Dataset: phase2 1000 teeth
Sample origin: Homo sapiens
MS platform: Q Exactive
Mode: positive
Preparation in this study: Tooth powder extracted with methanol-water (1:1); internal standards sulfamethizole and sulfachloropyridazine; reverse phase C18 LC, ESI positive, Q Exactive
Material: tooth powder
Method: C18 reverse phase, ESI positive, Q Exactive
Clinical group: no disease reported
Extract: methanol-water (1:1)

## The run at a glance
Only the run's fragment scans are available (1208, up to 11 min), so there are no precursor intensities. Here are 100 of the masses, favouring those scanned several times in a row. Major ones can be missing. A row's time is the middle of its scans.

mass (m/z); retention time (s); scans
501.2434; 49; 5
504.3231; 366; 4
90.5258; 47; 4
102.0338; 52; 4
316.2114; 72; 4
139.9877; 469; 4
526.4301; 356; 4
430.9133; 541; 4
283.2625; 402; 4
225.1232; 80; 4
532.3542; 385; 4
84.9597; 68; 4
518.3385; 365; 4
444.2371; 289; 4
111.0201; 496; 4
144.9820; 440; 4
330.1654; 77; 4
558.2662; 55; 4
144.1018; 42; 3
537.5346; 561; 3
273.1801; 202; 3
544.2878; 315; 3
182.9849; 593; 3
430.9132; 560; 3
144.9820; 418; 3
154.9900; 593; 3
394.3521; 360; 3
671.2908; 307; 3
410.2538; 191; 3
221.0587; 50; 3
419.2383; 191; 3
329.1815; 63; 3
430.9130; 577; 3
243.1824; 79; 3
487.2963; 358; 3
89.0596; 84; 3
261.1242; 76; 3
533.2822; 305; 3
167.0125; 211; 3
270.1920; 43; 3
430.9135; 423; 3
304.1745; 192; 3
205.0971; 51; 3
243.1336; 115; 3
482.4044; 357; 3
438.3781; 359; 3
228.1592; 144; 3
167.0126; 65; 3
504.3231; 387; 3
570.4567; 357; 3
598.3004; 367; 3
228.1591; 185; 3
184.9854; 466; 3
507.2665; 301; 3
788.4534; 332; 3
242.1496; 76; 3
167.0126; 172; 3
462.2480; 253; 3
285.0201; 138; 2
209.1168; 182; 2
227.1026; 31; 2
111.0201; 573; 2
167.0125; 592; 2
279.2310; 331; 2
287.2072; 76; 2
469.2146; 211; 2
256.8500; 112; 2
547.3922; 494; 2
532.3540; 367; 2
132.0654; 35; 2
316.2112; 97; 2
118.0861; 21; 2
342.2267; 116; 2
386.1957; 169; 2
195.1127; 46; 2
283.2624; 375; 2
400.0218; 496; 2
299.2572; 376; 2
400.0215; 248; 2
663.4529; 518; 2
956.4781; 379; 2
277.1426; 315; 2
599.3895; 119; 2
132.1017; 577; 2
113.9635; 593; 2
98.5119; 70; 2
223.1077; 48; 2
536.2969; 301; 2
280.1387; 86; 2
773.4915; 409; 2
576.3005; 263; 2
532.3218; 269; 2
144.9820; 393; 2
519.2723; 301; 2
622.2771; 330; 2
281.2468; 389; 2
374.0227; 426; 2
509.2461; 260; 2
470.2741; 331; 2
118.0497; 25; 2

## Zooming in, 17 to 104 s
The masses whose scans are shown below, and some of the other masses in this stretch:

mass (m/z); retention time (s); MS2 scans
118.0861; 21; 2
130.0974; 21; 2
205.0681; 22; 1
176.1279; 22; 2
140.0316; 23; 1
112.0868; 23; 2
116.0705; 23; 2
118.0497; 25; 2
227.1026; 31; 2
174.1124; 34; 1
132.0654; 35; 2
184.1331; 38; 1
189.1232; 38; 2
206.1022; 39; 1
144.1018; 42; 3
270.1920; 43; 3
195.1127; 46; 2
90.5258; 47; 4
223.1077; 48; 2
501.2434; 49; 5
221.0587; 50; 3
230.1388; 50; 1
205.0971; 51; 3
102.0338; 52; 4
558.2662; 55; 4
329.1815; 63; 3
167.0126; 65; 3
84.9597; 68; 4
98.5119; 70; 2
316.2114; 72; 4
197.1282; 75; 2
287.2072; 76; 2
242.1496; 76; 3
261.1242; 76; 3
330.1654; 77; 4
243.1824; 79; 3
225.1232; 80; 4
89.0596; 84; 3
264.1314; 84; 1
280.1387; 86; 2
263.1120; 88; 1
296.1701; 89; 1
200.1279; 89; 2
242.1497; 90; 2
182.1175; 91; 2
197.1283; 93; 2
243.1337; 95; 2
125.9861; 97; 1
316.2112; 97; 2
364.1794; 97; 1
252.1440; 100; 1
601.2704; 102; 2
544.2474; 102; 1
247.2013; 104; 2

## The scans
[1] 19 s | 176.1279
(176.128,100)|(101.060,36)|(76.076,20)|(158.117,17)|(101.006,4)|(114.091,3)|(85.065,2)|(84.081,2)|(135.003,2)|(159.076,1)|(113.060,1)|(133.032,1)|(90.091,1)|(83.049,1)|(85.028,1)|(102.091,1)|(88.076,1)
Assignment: Ion C8H18NO3+, likely [M+H]+ of C8H17NO3; structure open. Confidence 0.90.
Annotated peaks:
  176.128 C8H18NO3+ precursor
  158.117 C8H16NO2+
  114.091 C6H12NO+
  101.060 C5H9O2+
  85.065 C5H9O+
  84.081 C5H10N+
  76.076 C3H10NO+

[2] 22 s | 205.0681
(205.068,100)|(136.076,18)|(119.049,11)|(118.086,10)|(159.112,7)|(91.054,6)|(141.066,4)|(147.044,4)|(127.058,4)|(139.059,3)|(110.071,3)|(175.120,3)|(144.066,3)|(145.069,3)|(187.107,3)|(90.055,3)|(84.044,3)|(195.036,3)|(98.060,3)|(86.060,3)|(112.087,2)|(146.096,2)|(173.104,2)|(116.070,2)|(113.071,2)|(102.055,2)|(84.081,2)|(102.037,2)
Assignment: Low-mass fragments fit 141.066 C6H9N2O2+, 113.071 C5H9N2O+, 112.087 C5H10N3+, 110.071 C5H8N3+, 102.055 C4H8NO2+, 98.060 C5H8NO+, 91.054 C7H7+, 86.060 C4H8NO+, 84.081 C5H10N+, 84.044 C4H6NO+. Possible markers: 110.071 (histidine immonium), 91.054 (benzyl or tropylium), 84.044 (glutamate or glutamine fragment). No confident formula. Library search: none.

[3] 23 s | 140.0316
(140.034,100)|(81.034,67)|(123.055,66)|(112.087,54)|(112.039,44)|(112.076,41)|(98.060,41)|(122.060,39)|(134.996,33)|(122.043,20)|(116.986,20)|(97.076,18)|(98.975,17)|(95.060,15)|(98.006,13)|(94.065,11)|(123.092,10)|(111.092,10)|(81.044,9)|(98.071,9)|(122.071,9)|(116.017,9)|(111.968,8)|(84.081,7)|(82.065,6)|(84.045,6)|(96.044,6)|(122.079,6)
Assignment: Ion formula C4H7NNaO3+; adduct and structure open. This ion alone may not settle the call.

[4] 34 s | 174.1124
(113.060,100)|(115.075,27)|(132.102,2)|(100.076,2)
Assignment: Ion formula C8H16NO3+; adduct and structure open. Confidence 1.00.
Annotated peaks:
  115.075 C6H11O2+
  113.060 C6H9O2+

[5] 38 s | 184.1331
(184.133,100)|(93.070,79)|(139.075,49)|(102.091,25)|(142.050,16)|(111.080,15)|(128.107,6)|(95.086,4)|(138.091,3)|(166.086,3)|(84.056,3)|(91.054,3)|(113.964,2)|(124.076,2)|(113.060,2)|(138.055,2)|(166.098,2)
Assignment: Ion formula C10H18NO2+; adduct and structure open. Confidence 0.99.
Annotated peaks:
  184.133 C10H18NO2+ precursor
  139.075 C8H11O2+
  138.091 C8H12NO+
  128.107 C7H14NO+
  111.080 C7H11O+
  102.091 C5H12NO+
  95.086 C7H11+
  93.070 C7H9+

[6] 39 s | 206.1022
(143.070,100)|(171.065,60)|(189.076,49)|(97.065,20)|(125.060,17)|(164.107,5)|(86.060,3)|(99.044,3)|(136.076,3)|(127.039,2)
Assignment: Ion C8H16NO5+, likely [M+NH4]+ of C8H12O5; structure open. Confidence 0.96.
Annotated peaks:
  189.076 C8H13O5+
  171.065 C8H11O4+
  143.070 C7H11O3+
  125.060 C7H9O2+
  97.065 C6H9O+

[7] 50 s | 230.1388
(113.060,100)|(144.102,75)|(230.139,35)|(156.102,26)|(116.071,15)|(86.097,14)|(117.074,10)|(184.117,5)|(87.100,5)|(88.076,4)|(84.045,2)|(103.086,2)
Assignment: Best ion formula, uncertain: C11H20NO4+. Confidence 0.65.
Annotated peaks:
  230.139 C11H20NO4+ precursor
  156.102 C8H14NO2+
  144.102 C7H14NO2+
  116.071 C5H10NO2+
  113.060 C6H9O2+
  86.097 C5H12N+

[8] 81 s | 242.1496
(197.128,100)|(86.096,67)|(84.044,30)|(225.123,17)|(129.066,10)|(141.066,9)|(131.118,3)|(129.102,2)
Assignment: [M+H]+ of C11H19N3O3; a weak lead is CC(C)CC1NC(=O)C(CCC(N)=O)NC1=O or something close to it. Confidence 0.63. Likely class: Carboxylic acids and derivatives.
Annotated peaks:
  225.123 C11H17N2O3+
  197.128 C10H17N2O2+
  141.066 C6H9N2O2+
  129.066 C5H9N2O2+
  86.096 C5H12N+
  84.044 C4H6NO+

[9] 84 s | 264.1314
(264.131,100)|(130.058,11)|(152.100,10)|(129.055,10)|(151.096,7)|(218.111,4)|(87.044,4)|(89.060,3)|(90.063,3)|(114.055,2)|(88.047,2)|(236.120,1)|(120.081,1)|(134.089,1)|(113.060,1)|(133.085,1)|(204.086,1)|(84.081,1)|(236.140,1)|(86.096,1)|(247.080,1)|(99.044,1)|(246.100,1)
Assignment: Ion formula C11H19N3NaO3+; adduct and structure open. Confidence 0.98. Likely class: Carboxylic acids and derivatives. This ion alone may not settle the call.
Annotated peaks:
  264.131 C11H19N3NaO3+ precursor
  129.055 C6H9O3+
  120.081 C8H10N+
  114.055 C5H8NO2+
  113.060 C6H9O2+
  99.044 C5H7O2+
  87.044 C4H7O2+
  86.096 C5H12N+
  84.081 C5H10N+

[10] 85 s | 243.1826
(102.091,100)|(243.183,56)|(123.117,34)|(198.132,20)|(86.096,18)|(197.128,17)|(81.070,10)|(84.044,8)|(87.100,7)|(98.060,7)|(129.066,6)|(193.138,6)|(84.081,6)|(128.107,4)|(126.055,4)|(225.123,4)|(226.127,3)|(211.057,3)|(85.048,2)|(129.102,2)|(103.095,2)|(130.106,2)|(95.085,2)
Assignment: Low-mass fragments fit 129.066 C5H9N2O2+, 123.117 C9H15+, 102.091 C5H12NO+, 98.060 C5H8NO+, 86.096 C5H12N+, 84.081 C5H10N+, 84.044 C4H6NO+, 81.070 C6H9+. Possible markers: 86.096 (leucine or isoleucine immonium). No confident formula. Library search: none.

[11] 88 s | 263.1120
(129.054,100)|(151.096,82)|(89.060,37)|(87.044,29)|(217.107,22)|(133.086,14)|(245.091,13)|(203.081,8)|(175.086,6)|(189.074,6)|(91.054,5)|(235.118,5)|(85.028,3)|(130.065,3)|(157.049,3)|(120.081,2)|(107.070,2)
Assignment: Ion formula C11H19O7+; adduct and structure open. Confidence 0.95.
Annotated peaks:
  235.118 C10H19O6+
  217.107 C10H17O5+
  151.096 C6H15O4+
  133.086 C6H13O3+
  129.054 C6H9O3+
  91.054 C7H7+
  89.060 C4H9O2+
  87.044 C4H7O2+

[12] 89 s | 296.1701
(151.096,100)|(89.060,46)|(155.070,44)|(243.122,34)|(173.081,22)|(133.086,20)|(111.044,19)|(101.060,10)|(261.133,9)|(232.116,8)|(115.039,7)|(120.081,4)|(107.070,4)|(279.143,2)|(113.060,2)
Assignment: Ion C12H26NO7+, likely [M+NH4]+ of C12H22O7; structure open. Confidence 0.99.
Annotated peaks:
  261.133 C12H21O6+
  243.122 C12H19O5+
  155.070 C8H11O3+
  151.096 C6H15O4+
  133.086 C6H13O3+
  115.039 C5H7O3+
  111.044 C6H7O2+
  101.060 C5H9O2+
  89.060 C4H9O2+

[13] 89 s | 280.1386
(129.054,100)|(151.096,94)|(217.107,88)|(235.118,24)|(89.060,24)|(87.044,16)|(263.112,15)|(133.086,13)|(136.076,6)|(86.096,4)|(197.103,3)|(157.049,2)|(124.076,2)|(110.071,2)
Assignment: Best ion formula, uncertain: C11H22NO7+. Confidence 0.88.
Annotated peaks:
  263.112 C11H19O7+
  235.118 C10H19O6+
  217.107 C10H17O5+
  151.096 C6H15O4+
  133.086 C6H13O3+
  129.054 C6H9O3+
  89.060 C4H9O2+
  87.044 C4H7O2+

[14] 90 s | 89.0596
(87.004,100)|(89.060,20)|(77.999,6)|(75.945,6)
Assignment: Best ion formula, uncertain: C4H9O2+. This scan alone may not settle the call.

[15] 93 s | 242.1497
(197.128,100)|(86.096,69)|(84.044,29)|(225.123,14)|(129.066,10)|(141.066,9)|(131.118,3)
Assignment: [M+H]+ of C11H19N3O3; a weak lead is CC(C)CC1NC(=O)C(CCC(N)=O)NC1=O or something close to it. Confidence 0.63. Likely class: Carboxylic acids and derivatives.
Annotated peaks:
  225.123 C11H17N2O3+
  197.128 C10H17N2O2+
  141.066 C6H9N2O2+
  129.066 C5H9N2O2+
  86.096 C5H12N+
  84.044 C4H6NO+

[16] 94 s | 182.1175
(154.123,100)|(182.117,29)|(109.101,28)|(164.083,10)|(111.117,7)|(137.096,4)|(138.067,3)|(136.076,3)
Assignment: Ion formula C10H16NO2+; adduct and structure open. Confidence 1.00.
Annotated peaks:
  182.117 C10H16NO2+ precursor
  154.123 C9H16NO+
  111.117 C8H15+
  109.101 C8H13+

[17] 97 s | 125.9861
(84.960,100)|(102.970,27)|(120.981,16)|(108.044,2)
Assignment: Reads as calcium adduct ion (CaC3H4NO2+). Confidence 0.65.

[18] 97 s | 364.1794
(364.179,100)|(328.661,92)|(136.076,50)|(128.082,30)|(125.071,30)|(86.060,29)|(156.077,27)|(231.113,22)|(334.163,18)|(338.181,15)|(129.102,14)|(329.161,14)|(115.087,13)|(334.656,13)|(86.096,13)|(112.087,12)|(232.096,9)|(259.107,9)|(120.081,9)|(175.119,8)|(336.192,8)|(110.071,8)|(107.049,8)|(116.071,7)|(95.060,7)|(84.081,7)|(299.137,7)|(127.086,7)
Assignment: Low-mass fragments fit 156.077 C6H10N3O2+, 136.076 C8H10NO+, 128.082 C5H10N3O+, 125.071 C6H9N2O+, 120.081 C8H10N+, 116.071 C5H10NO2+, 115.087 C5H11N2O+, 112.087 C5H10N3+, 107.049 C7H7O+, 95.060 C5H7N2+, 86.096 C5H12N+, 86.060 C4H8NO+, 84.081 C5H10N+. Possible markers: 136.076 (tyrosine immonium). No confident formula. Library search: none.

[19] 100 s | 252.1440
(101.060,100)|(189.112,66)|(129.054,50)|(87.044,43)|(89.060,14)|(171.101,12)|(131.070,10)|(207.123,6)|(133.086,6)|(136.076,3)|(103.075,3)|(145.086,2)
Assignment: Ion formula C10H22NO6+; adduct and structure open. Confidence 1.00.
Annotated peaks:
  207.123 C9H19O5+
  189.112 C9H17O4+
  171.101 C9H15O3+
  133.086 C6H13O3+
  131.070 C6H11O3+
  129.054 C6H9O3+
  101.060 C5H9O2+
  89.060 C4H9O2+
  87.044 C4H7O2+

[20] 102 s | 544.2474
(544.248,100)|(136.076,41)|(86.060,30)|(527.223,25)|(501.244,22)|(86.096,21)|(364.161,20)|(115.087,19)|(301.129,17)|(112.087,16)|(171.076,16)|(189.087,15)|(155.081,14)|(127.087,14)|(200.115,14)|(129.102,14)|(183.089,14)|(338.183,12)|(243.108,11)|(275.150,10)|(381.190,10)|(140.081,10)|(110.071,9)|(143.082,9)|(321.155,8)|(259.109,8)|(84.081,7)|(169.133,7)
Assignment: Ion C25H34N7O7+, likely [M+H]+ of C25H33N7O7; structure open. Confidence 0.98.
Annotated peaks:
  544.248 C25H34N7O7+ precursor
  527.223 C25H31N6O7+
  501.244 C24H33N6O6+
  364.161 C16H22N5O5+
  338.183 C15H24N5O4+
  321.155 C15H21N4O4+
  259.109 C14H15N2O3+
  243.108 C9H15N4O4+
  189.087 C7H13N2O4+
  183.089 C9H13NO3+•
  171.076 C7H11N2O3+
  169.133 C9H17N2O+
  155.081 C7H11N2O2+
  143.082 C6H11N2O2+
  140.081 C6H10N3O+
  136.076 C8H10NO+
  129.102 C6H13N2O+
  127.087 C6H11N2O+
  115.087 C5H11N2O+
  112.087 C5H10N3+
  110.071 C5H8N3+
  86.096 C5H12N+
  86.060 C4H8NO+
  84.081 C5H10N+
Candidates for C25H33N7O7 [M+H]+, with the chance of each:
  N=C(N)NCCCC(NC(N)=O)C(=O)NC(Cc1ccc(O)cc1)C(=O)NC(Cc1ccc(O)cc1)C(=O)O (in silico), p=0.15
  none of these, p=0.85

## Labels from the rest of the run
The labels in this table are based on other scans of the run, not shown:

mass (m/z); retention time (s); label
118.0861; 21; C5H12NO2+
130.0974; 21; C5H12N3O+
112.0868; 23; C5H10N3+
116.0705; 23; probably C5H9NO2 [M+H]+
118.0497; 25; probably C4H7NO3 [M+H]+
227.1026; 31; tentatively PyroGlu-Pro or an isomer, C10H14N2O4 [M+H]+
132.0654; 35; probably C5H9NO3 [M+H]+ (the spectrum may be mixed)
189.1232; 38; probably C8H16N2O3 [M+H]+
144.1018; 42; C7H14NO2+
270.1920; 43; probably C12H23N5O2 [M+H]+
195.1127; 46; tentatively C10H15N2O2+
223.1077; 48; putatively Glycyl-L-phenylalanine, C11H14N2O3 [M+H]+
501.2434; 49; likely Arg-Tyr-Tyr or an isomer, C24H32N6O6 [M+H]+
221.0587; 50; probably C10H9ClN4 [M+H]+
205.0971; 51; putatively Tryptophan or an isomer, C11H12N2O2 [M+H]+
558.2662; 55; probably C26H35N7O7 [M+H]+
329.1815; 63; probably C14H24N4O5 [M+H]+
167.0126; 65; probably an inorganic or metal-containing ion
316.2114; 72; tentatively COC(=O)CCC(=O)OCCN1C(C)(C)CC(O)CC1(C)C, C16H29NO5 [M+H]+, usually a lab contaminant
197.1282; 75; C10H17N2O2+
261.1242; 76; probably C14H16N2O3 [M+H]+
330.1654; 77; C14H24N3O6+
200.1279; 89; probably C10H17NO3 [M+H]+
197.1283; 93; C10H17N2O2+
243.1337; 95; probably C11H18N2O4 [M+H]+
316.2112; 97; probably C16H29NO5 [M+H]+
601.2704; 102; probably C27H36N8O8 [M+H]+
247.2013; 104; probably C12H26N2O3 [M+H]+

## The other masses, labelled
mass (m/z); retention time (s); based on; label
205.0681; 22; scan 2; unassigned
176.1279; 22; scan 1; probably C8H17NO3 [M+H]+
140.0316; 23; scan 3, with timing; probably [M+Na]+ of the molecule that gives 118.0497 (C4H7NO3)
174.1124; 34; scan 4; C8H16NO3+
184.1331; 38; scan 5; C10H18NO2+
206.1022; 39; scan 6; probably C8H12O5 [M+NH4]+
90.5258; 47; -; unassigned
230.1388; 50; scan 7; tentatively C11H20NO4+
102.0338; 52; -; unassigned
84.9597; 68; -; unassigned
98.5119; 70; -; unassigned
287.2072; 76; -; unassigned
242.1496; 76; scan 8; tentatively CC(C)CC1NC(=O)C(CCC(N)=O)NC1=O or an isomer, C11H19N3O3 [M+H]+
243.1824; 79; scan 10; unassigned
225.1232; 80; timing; probably [M+H-NH3]+ of the molecule that gives 242.1496 (tentatively CC(C)CC1NC(=O)C(CCC(N)=O)NC1=O or an isomer)
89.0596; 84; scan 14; tentatively C4H9O2+
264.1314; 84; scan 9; probably C11H19N3NaO3+
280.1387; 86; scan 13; tentatively C11H22NO7+
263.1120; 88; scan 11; C11H19O7+
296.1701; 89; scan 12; probably C12H22O7 [M+NH4]+
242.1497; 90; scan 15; tentatively CC(C)CC1NC(=O)C(CCC(N)=O)NC1=O or an isomer, C11H19N3O3 [M+H]+
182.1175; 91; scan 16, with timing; probably [M+H-H2O]+ of the molecule that gives 200.1279 (C10H17NO3)
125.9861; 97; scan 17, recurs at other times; probably a calcium adduct ion (perhaps background, or a peak's tail)
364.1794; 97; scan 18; unassigned
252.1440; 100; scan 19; C10H22NO6+
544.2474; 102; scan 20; probably C25H33N7O7 [M+H]+

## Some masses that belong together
- At 25 s, 2 masses probably come from one molecule, C4H7NO3: 118.0497 [M+H]+ and 140.0316 [M+Na]+.
- At 76 s, 2 masses probably come from one molecule, tentatively CC(C)CC1NC(=O)C(CCC(N)=O)NC1=O or an isomer (C11H19N3O3): 242.1496 [M+H]+ and 225.1232 [M+H-NH3]+.
- At 89 s, 2 masses probably come from one molecule, C10H17NO3: 200.1279 [M+H]+ and 182.1175 [M+H-H2O]+.